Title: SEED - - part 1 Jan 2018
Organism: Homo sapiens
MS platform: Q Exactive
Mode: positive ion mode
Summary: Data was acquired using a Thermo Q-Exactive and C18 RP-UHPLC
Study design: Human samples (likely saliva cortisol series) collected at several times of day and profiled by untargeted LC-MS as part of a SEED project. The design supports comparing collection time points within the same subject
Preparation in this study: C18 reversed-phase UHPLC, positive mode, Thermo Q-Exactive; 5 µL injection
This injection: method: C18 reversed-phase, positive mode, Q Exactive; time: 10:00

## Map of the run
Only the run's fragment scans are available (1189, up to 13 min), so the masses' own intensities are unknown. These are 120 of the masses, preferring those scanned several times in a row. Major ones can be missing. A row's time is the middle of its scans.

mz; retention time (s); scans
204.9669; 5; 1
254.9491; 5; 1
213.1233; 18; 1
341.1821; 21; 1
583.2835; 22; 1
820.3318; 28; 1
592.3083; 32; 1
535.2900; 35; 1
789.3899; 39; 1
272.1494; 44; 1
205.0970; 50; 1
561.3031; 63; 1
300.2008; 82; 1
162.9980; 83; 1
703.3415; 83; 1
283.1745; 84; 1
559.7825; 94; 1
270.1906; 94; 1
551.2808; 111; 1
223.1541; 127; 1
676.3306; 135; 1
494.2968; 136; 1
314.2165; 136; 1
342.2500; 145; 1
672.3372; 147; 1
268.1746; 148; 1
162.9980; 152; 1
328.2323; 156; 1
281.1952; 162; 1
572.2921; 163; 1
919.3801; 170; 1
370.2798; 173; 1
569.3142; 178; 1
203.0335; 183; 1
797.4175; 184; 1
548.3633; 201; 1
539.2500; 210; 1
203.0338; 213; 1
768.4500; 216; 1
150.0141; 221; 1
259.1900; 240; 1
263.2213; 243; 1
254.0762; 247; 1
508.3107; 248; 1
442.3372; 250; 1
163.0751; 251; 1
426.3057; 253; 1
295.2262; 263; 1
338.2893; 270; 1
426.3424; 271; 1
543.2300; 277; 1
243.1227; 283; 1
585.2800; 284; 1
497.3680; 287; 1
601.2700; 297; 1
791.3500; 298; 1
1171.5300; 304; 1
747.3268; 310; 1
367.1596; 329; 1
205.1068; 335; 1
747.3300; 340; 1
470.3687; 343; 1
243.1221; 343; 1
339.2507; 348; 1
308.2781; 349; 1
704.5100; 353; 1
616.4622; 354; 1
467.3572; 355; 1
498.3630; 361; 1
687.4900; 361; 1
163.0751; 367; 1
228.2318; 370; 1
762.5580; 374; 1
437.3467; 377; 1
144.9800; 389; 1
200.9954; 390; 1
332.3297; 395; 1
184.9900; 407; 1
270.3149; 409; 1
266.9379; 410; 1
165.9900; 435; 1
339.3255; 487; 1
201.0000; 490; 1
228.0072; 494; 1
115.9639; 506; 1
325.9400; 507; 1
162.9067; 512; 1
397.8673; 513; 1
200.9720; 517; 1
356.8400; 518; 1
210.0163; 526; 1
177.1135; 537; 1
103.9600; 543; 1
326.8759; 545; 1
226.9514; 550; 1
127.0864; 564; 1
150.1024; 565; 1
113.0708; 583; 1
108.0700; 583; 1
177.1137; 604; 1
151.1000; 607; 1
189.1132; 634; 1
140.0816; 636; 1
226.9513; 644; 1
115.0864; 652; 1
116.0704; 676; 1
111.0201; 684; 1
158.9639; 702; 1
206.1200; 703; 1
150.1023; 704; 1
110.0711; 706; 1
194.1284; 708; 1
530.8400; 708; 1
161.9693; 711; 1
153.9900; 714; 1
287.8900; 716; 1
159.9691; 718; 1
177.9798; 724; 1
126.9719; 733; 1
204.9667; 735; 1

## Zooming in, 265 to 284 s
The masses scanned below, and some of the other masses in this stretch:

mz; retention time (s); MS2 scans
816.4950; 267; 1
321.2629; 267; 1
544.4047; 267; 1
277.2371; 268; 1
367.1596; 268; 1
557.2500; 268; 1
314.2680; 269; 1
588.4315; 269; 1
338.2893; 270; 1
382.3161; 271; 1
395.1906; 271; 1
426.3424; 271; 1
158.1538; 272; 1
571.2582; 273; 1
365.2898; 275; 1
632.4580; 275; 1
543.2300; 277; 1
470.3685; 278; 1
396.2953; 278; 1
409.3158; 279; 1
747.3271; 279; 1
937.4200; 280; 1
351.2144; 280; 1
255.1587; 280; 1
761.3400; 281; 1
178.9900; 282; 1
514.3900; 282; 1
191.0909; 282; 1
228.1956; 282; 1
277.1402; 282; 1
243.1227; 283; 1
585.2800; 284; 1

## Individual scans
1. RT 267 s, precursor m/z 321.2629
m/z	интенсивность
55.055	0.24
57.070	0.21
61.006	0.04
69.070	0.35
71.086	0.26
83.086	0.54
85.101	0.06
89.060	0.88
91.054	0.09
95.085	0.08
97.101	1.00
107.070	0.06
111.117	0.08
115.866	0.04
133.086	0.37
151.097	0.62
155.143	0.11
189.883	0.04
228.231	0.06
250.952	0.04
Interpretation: Ion C17H37O5+, likely [M+H]+ of C17H36O5; structure open. Estimated probability 0.98.
Possible structures for C17H36O5 [M+H]+ (probability):
11-[2-[2-(2-hydroxyethoxy)ethoxy]ethoxy]undecan-1-ol, OCCCCCCCCCCCOCCOCCOCCO, p=0.06
1-[2-[2-(2-hydroxyethoxy)ethoxy]ethoxy]undecan-2-ol, CCCCCCCCCC(O)COCCOCCOCCO, p=0.05
other, p=0.89
Assigned peaks:
55.055: C4H7+
57.070: C4H9+
69.070: C5H9+
71.086: C5H11+
83.086: C6H11+
85.101: C6H13+
91.054: C7H7+
95.085: C7H11+
97.101: C7H13+
107.070: C4H11O3+
111.117: C8H15+
151.097: C6H15O4+
155.143: C10H19O+

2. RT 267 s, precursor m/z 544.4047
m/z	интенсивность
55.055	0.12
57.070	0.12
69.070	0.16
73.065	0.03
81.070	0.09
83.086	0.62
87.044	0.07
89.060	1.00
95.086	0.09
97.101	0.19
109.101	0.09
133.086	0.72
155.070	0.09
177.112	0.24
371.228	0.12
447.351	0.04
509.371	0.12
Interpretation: Ion C26H58NO10+, likely [M+NH4]+ of C26H54O10; structure open. Estimated probability 0.99.
Possible structures for C26H54O10 [M+NH4]+ (probability):
CCCCCCCCC(O)COCCOCCOCCOCCOCCOCCOCCOCCO, p=0.34
OCCCCCCCCCCOCCOCCOCCOCCOCCOCCOCCOCCO (in silico), p=0.05
other, p=0.61
Assigned peaks:
55.055: C4H7+
57.070: C4H9+
69.070: C5H9+
81.070: C6H9+
83.086: C6H11+
87.044: C4H7O2+
89.060: C4H9O2+
95.086: C7H11+
97.101: C7H13+
109.101: C8H13+
133.086: C6H13O3+
155.070: C8H11O3+
177.112: C8H17O4+
371.228: C16H35O9+

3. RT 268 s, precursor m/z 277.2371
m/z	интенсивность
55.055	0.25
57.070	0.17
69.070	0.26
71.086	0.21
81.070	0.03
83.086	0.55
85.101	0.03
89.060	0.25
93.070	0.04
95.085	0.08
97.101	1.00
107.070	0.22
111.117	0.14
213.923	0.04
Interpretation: Best ion formula, uncertain: C15H33O4+. Estimated probability 0.51.
Assigned peaks:
55.055: C4H7+
57.070: C4H9+
69.070: C5H9+
71.086: C5H11+
83.086: C6H11+
95.085: C7H11+
97.101: C7H13+
107.070: C4H11O3+
111.117: C8H15+

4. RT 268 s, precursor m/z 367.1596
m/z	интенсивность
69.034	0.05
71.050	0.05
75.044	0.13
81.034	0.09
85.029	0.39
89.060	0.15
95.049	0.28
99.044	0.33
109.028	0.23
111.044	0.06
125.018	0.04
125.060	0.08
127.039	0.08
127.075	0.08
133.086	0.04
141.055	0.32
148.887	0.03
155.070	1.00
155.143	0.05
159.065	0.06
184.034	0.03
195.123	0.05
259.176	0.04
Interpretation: Best ion formula, uncertain: C15H27O10+. Estimated probability 0.88.
Assigned peaks:
69.034: C4H5O+
71.050: C4H7O+
75.044: C3H7O2+
81.034: C5H5O+
85.029: C4H5O2+
89.060: C4H9O2+
95.049: C6H7O+
99.044: C5H7O2+
109.028: C6H5O2+
111.044: C6H7O2+
125.060: C7H9O2+
127.039: C6H7O3+
127.075: C7H11O2+
133.086: C6H13O3+
141.055: C7H9O3+
155.070: C8H11O3+
155.143: C10H19O+
159.065: C7H11O4+
195.123: C8H19O5+

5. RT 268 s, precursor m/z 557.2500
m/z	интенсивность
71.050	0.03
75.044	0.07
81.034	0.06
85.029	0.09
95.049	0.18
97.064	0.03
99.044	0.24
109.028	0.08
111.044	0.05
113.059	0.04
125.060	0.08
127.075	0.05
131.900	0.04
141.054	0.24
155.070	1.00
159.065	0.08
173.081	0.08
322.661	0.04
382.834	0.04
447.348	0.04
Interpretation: Small ions: 173.081 C8H13O4+, 159.065 C7H11O4+, 155.070 C8H11O3+, 141.054 C7H9O3+, 125.060 C7H9O2+, 109.028 C6H5O2+, 99.044 C5H7O2+, 95.049 C6H7O+, 85.029 C4H5O2+, 81.034 C5H5O+, 75.044 C3H7O2+. Tentative formulas, best first: C32H38NaO7+ 0.15. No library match.

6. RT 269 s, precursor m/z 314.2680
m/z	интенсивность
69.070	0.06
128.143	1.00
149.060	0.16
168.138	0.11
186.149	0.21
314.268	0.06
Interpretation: Composition C18H36NO3+; not identified further. Estimated probability 0.99.
Assigned peaks:
69.070: C5H9+
128.143: C8H18N+
168.138: C10H18NO+
186.149: C10H20NO2+
314.268: C18H36NO3+ (precursor)

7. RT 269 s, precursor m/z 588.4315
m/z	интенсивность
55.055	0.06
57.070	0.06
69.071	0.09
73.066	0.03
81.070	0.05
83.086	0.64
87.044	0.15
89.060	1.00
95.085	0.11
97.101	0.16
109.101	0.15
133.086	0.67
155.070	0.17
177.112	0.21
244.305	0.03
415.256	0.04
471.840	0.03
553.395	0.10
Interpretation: Ion C28H62NO11+, likely [M+NH4]+ of C28H58O11; structure open. Estimated probability 0.94.
Possible structures for C28H58O11 [M+NH4]+ (probability):
CCCCCCCCC(O)COCCOCCOCCOCCOCCOCCOCCOCCOCCO, p=0.25
OCCCCCCCCCCOCCOCCOCCOCCOCCOCCOCCOCCOCCO (in silico), p=0.09
other, p=0.66
Assigned peaks:
55.055: C4H7+
57.070: C4H9+
69.071: C5H9+
81.070: C6H9+
83.086: C6H11+
87.044: C4H7O2+
89.060: C4H9O2+
95.085: C7H11+
97.101: C7H13+
109.101: C8H13+
133.086: C6H13O3+
155.070: C8H11O3+
177.112: C8H17O4+
553.395: C28H57O10+ (H2O + NH3 lost)

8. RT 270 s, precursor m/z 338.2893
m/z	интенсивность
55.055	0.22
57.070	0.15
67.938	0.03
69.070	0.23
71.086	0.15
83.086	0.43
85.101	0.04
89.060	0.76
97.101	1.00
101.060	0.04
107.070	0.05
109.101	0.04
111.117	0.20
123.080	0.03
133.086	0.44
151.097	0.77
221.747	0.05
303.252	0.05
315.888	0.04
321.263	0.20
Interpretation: Appears at about the same time as scan 1, and together they fit one molecule, C17H36O5, as [M+H]+ there and [M+NH4]+ here. That would make the ion C17H40NO5+.
Possible structures for C17H36O5 [M+NH4]+ (probability):
11-[2-[2-(2-hydroxyethoxy)ethoxy]ethoxy]undecan-1-ol, OCCCCCCCCCCCOCCOCCOCCO, p=0.48
other, p=0.52
Assigned peaks:
55.055: C4H7+
57.070: C4H9+
69.070: C5H9+
71.086: C5H11+
83.086: C6H11+
97.101: C7H13+
101.060: C5H9O2+
107.070: C4H11O3+
111.117: C8H15+
151.097: C6H15O4+
321.263: C17H37O5+ (NH3 lost)

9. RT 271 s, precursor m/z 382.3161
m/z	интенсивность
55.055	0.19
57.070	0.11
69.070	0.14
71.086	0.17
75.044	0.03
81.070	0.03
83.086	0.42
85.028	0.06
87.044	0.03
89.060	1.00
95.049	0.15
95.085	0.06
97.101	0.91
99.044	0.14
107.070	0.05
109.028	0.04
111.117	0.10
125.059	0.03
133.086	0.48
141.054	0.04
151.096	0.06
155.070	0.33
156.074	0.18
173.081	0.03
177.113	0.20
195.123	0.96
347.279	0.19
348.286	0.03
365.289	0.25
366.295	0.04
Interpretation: Ion C19H44NO6+, likely [M+NH4]+ of C19H40O6; structure open. Estimated probability 1.00.
Possible structures for C19H40O6 [M+NH4]+ (probability):
CCCCCCCCCC(O)COCCOCCOCCOCCO, p=0.13
other, p=0.87
Assigned peaks:
55.055: C4H7+
57.070: C4H9+
69.070: C5H9+
71.086: C5H11+
83.086: C6H11+
85.028: C4H5O2+
89.060: C4H9O2+
95.049: C6H7O+
95.085: C7H11+
97.101: C7H13+
99.044: C5H7O2+
107.070: C4H11O3+
109.028: C6H5O2+
111.117: C8H15+
133.086: C6H13O3+
141.054: C7H9O3+
151.096: C6H15O4+
155.070: C8H11O3+
177.113: C8H17O4+
195.123: C8H19O5+
347.279: C19H39O5+ (H2O + NH3 lost)
365.289: C19H41O6+ (NH3 lost)

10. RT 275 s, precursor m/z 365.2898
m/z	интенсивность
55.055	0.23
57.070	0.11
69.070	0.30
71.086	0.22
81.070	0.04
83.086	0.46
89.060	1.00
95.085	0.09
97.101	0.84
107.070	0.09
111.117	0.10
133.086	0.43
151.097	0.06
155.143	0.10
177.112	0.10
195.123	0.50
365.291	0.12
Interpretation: Appears at about the same time as scan 9, and the two masses fit one molecule, C19H40O6, as [M+NH4]+ there and [M+H]+ here. The ion is then C19H41O6+.
Possible structures for C19H40O6 [M+H]+ (probability):
CCCCCCCCCC(O)COCCOCCOCCOCCO, p=0.16
OCCCCCCCCCCCOCCOCCOCCOCCO (in silico), p=0.04
other, p=0.80
Assigned peaks:
55.055: C4H7+
57.070: C4H9+
69.070: C5H9+
71.086: C5H11+
83.086: C6H11+
89.060: C4H9O2+
95.085: C7H11+
97.101: C7H13+
107.070: C4H11O3+
111.117: C8H15+
133.086: C6H13O3+
151.097: C6H15O4+
155.143: C10H19O+
177.112: C8H17O4+
195.123: C8H19O5+
365.291: C19H41O6+ (precursor)

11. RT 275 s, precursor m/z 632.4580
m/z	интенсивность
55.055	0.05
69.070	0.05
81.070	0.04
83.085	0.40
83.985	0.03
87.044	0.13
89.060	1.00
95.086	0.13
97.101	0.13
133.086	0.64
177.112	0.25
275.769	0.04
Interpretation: Ion C30H66NO12+, likely [M+NH4]+ of C30H62O12; structure open. Estimated probability 0.92.
Possible structures for C30H62O12 [M+NH4]+ (probability):
OCCCCCCCCCCOCCOCCOCCOCCOCCOCCOCCOCCOCCOCCO (in silico), p=0.09
CCCCCCCCC(O)COCCOCCOCCOCCOCCOCCOCCOCCOCCOCCO (in silico), p=0.05
other, p=0.86
Assigned peaks:
55.055: C4H7+
69.070: C5H9+
81.070: C6H9+
83.085: C6H11+
87.044: C4H7O2+
89.060: C4H9O2+
95.086: C7H11+
97.101: C7H13+
133.086: C6H13O3+
177.112: C8H17O4+

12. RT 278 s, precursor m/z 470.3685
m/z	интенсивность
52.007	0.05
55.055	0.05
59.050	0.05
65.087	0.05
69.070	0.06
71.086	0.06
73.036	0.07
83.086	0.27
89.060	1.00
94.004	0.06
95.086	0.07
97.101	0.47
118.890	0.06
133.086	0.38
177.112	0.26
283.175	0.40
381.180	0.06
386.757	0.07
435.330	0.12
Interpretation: Ion C23H52NO8+, likely [M+NH4]+ of C23H48O8; structure open. Estimated probability 0.97.
Possible structures for C23H48O8 [M+NH4]+ (probability):
CCCCCCCCCC(O)COCCOCCOCCOCCOCCOCCO, p=0.26
OCCCCCCCCCCCOCCOCCOCCOCCOCCOCCO (in silico), p=0.09
other, p=0.65
Assigned peaks:
55.055: C4H7+
59.050: C3H7O+
69.070: C5H9+
71.086: C5H11+
83.086: C6H11+
89.060: C4H9O2+
95.086: C7H11+
97.101: C7H13+
133.086: C6H13O3+
177.112: C8H17O4+
283.175: C12H27O7+
435.330: C23H47O7+ (H2O + NH3 lost)

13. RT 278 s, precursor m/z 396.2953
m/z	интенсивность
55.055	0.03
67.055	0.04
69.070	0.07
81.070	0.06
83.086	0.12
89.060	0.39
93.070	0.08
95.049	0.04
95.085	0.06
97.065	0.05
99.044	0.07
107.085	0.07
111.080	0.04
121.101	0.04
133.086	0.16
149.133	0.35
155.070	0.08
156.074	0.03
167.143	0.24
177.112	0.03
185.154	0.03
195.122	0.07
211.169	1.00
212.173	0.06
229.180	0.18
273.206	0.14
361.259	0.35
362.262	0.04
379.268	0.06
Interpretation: Ion C19H42NO7+, likely [M+NH4]+ of C19H38O7; structure open. Estimated probability 0.99.
Possible structures for C19H38O7 [M+NH4]+ (probability):
O=C(CCCCCCCCCCO)OCCOCCOCCOCCO (in silico), p=0.12
other, p=0.88
Assigned peaks:
69.070: C5H9+
81.070: C6H9+
83.086: C6H11+
89.060: C4H9O2+
93.070: C7H9+
95.085: C7H11+
97.065: C6H9O+
99.044: C5H7O2+
107.085: C8H11+
111.080: C7H11O+
133.086: C6H13O3+
149.133: C11H17+
155.070: C8H11O3+
167.143: C11H19O+
195.122: C8H19O5+
211.169: C13H23O2+
361.259: C19H37O6+ (H2O + NH3 lost)
379.268: C19H39O7+ (NH3 lost)

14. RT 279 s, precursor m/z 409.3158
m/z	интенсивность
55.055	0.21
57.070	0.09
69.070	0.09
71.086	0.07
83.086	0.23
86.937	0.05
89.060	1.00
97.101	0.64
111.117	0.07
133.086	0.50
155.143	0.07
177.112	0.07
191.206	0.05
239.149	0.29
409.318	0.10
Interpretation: Ion C21H45O7+, likely [M+H]+ of C21H44O7; structure open. Estimated probability 0.99.
Possible structures for C21H44O7 [M+H]+ (probability):
CCCCCCCCCC(O)COCCOCCOCCOCCOCCO, p=0.09
OCCCCCCCCCCCOCCOCCOCCOCCOCCO (in silico), p=0.05
other, p=0.86
Assigned peaks:
55.055: C4H7+
57.070: C4H9+
69.070: C5H9+
71.086: C5H11+
83.086: C6H11+
89.060: C4H9O2+
97.101: C7H13+
111.117: C8H15+
133.086: C6H13O3+
155.143: C10H19O+
177.112: C8H17O4+
239.149: C10H23O6+
409.318: C21H45O7+ (precursor)

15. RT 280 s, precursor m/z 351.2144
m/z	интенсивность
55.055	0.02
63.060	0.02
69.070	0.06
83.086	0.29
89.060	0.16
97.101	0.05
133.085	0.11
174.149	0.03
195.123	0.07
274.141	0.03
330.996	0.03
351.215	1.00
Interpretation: Small ions: 174.149 C9H20NO2+, 133.085 C6H13O3+, 97.101 C7H13+, 89.060 C4H9O2+, 83.086 C6H11+, 69.070 C5H9+. No formula scored well. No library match.

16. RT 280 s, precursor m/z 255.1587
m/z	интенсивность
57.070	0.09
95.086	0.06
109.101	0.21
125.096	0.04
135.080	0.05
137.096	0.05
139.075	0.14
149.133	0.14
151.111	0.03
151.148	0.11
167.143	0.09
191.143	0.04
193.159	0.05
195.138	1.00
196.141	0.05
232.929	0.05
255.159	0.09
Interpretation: Ion C14H23O4+, likely [M+H]+ of C14H22O4; structure open. Estimated probability 0.91.
Assigned peaks:
57.070: C4H9+
95.086: C7H11+
109.101: C8H13+
135.080: C9H11O+
137.096: C9H13O+
139.075: C8H11O2+
149.133: C11H17+
151.148: C11H19+
167.143: C11H19O+ (C3H4O3 lost)
191.143: C13H19O+ (CH2O2 + H2O lost)
193.159: C13H21O+ (CH2O3 lost)
195.138: C12H19O2+ (C2H4O2 lost)
255.159: C14H23O4+ (precursor)

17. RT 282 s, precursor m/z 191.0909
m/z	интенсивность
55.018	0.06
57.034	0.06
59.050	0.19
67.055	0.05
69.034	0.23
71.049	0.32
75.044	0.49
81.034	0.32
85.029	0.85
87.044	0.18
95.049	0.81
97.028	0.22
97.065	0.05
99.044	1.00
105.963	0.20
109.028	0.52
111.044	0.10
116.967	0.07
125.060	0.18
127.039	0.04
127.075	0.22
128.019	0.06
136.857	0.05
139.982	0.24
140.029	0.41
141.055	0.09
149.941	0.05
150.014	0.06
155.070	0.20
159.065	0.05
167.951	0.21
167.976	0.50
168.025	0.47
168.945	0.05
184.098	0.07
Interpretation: Composition C8H15O5+; not identified further. Estimated probability 0.93.
Possible structures (probability):
COCC1OC(O)C(OC)C(O)C1O as [M+H-H2O]+, p=0.06
2,4-dimethoxy-6,8-dioxabicyclo[3.2.1]octan-3-ol, COC1C2COC(O2)C(OC)C1O as [M+H]+, p=0.03
3,6-di-O-methyl-glucose, COCC1OC(O)C(O)C(OC)C1O as [M+H-H2O]+, p=0.03
other, p=0.88
Assigned peaks:
55.018: C3H3O+
57.034: C3H5O+
59.050: C3H7O+
67.055: C5H7+
69.034: C4H5O+
71.049: C4H7O+
75.044: C3H7O2+
81.034: C5H5O+
85.029: C4H5O2+
87.044: C4H7O2+
95.049: C6H7O+
97.028: C5H5O2+
97.065: C6H9O+ (C2H6O4 lost)
99.044: C5H7O2+ (C3H8O3 lost)
109.028: C6H5O2+
111.044: C6H7O2+
125.060: C7H9O2+
127.039: C6H7O3+
127.075: C7H11O2+ (CH2O2 + H2O lost)
141.055: C7H9O3+
155.070: C8H11O3+ (2 H2O lost)
159.065: C7H11O4+ (CH4O lost)

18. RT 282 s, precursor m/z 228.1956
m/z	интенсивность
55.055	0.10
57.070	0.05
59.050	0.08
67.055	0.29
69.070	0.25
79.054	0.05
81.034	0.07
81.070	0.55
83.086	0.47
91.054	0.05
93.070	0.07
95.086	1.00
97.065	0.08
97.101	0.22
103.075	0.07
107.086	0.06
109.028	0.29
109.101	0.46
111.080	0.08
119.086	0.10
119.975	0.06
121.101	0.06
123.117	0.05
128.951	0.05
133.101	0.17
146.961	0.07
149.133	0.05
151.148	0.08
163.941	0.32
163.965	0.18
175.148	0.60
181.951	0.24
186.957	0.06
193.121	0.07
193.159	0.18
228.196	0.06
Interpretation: Composition C13H26NO2+; not identified further. Estimated probability 1.00.
Assigned peaks:
55.055: C4H7+
57.070: C4H9+
59.050: C3H7O+
67.055: C5H7+
69.070: C5H9+
79.054: C6H7+
81.034: C5H5O+
81.070: C6H9+
83.086: C6H11+
91.054: C7H7+
93.070: C7H9+
95.086: C7H11+
97.065: C6H9O+
97.101: C7H13+
103.075: C5H11O2+
107.086: C8H11+
109.101: C8H13+
111.080: C7H11O+
119.086: C9H11+
121.101: C9H13+
123.117: C9H15+
133.101: C10H13+
149.133: C11H17+
151.148: C11H19+ (C2H7NO2 lost)
175.148: C13H19+ (2 H2O + NH3 lost)
193.159: C13H21O+ (H2O + NH3 lost)
228.196: C13H26NO2+ (precursor)

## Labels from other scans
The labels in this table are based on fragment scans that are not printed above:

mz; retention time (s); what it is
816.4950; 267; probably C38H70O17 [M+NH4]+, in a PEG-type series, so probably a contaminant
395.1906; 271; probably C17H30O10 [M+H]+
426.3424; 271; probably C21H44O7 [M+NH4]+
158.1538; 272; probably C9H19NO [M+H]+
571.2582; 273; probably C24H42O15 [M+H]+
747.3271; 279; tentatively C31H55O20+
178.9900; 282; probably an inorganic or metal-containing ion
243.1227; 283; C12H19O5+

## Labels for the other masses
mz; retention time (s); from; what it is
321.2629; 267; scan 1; probably C17H36O5 [M+H]+, in a PEG-type series, so probably a contaminant
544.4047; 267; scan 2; probably C26H54O10 [M+NH4]+, in a PEG-type series, so probably a contaminant
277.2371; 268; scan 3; tentatively C15H33O4+, in a PEG-type series, so probably a contaminant
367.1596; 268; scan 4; tentatively C15H27O10+
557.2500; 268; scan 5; unlabelled
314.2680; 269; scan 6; C18H36NO3+
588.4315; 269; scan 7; probably C28H58O11 [M+NH4]+, in a PEG-type series, so probably a contaminant
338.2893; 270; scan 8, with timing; probably [M+NH4]+ of the molecule that gives 321.2629 (C17H36O5), in a PEG-type series, so probably a contaminant
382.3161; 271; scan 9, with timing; probably [M+NH4]+ of the molecule that gives 365.2898 (C19H40O6), in a PEG-type series, so probably a contaminant
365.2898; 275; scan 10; probably C19H40O6 [M+H]+, in a PEG-type series, so probably a contaminant
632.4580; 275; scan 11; probably C30H62O12 [M+NH4]+, in a PEG-type series, so probably a contaminant
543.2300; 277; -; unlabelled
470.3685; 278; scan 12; probably C23H48O8 [M+NH4]+
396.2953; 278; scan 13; probably C19H38O7 [M+NH4]+
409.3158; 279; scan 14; probably C21H44O7 [M+H]+, in a PEG-type series, so probably a contaminant
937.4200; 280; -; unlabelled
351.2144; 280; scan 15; unlabelled
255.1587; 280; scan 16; probably C14H22O4 [M+H]+
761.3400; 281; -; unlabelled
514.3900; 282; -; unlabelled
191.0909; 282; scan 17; C8H15O5+
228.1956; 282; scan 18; C13H26NO2+
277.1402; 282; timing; probably [M+Na]+ of the molecule that gives 255.1587 (C14H22O4)
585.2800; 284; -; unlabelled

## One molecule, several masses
- At 267 s, 2 masses probably come from one molecule, C17H36O5, in a PEG-type series, so probably a contaminant: 321.2629 [M+H]+ and 338.2893 [M+NH4]+.
- At 275 s, 2 masses probably come from one molecule, C19H40O6, in a PEG-type series, so probably a contaminant: 365.2898 [M+H]+ and 382.3161 [M+NH4]+.
- At 280 s, 2 masses probably come from one molecule, C14H22O4: 255.1587 [M+H]+ and 277.1402 [M+Na]+.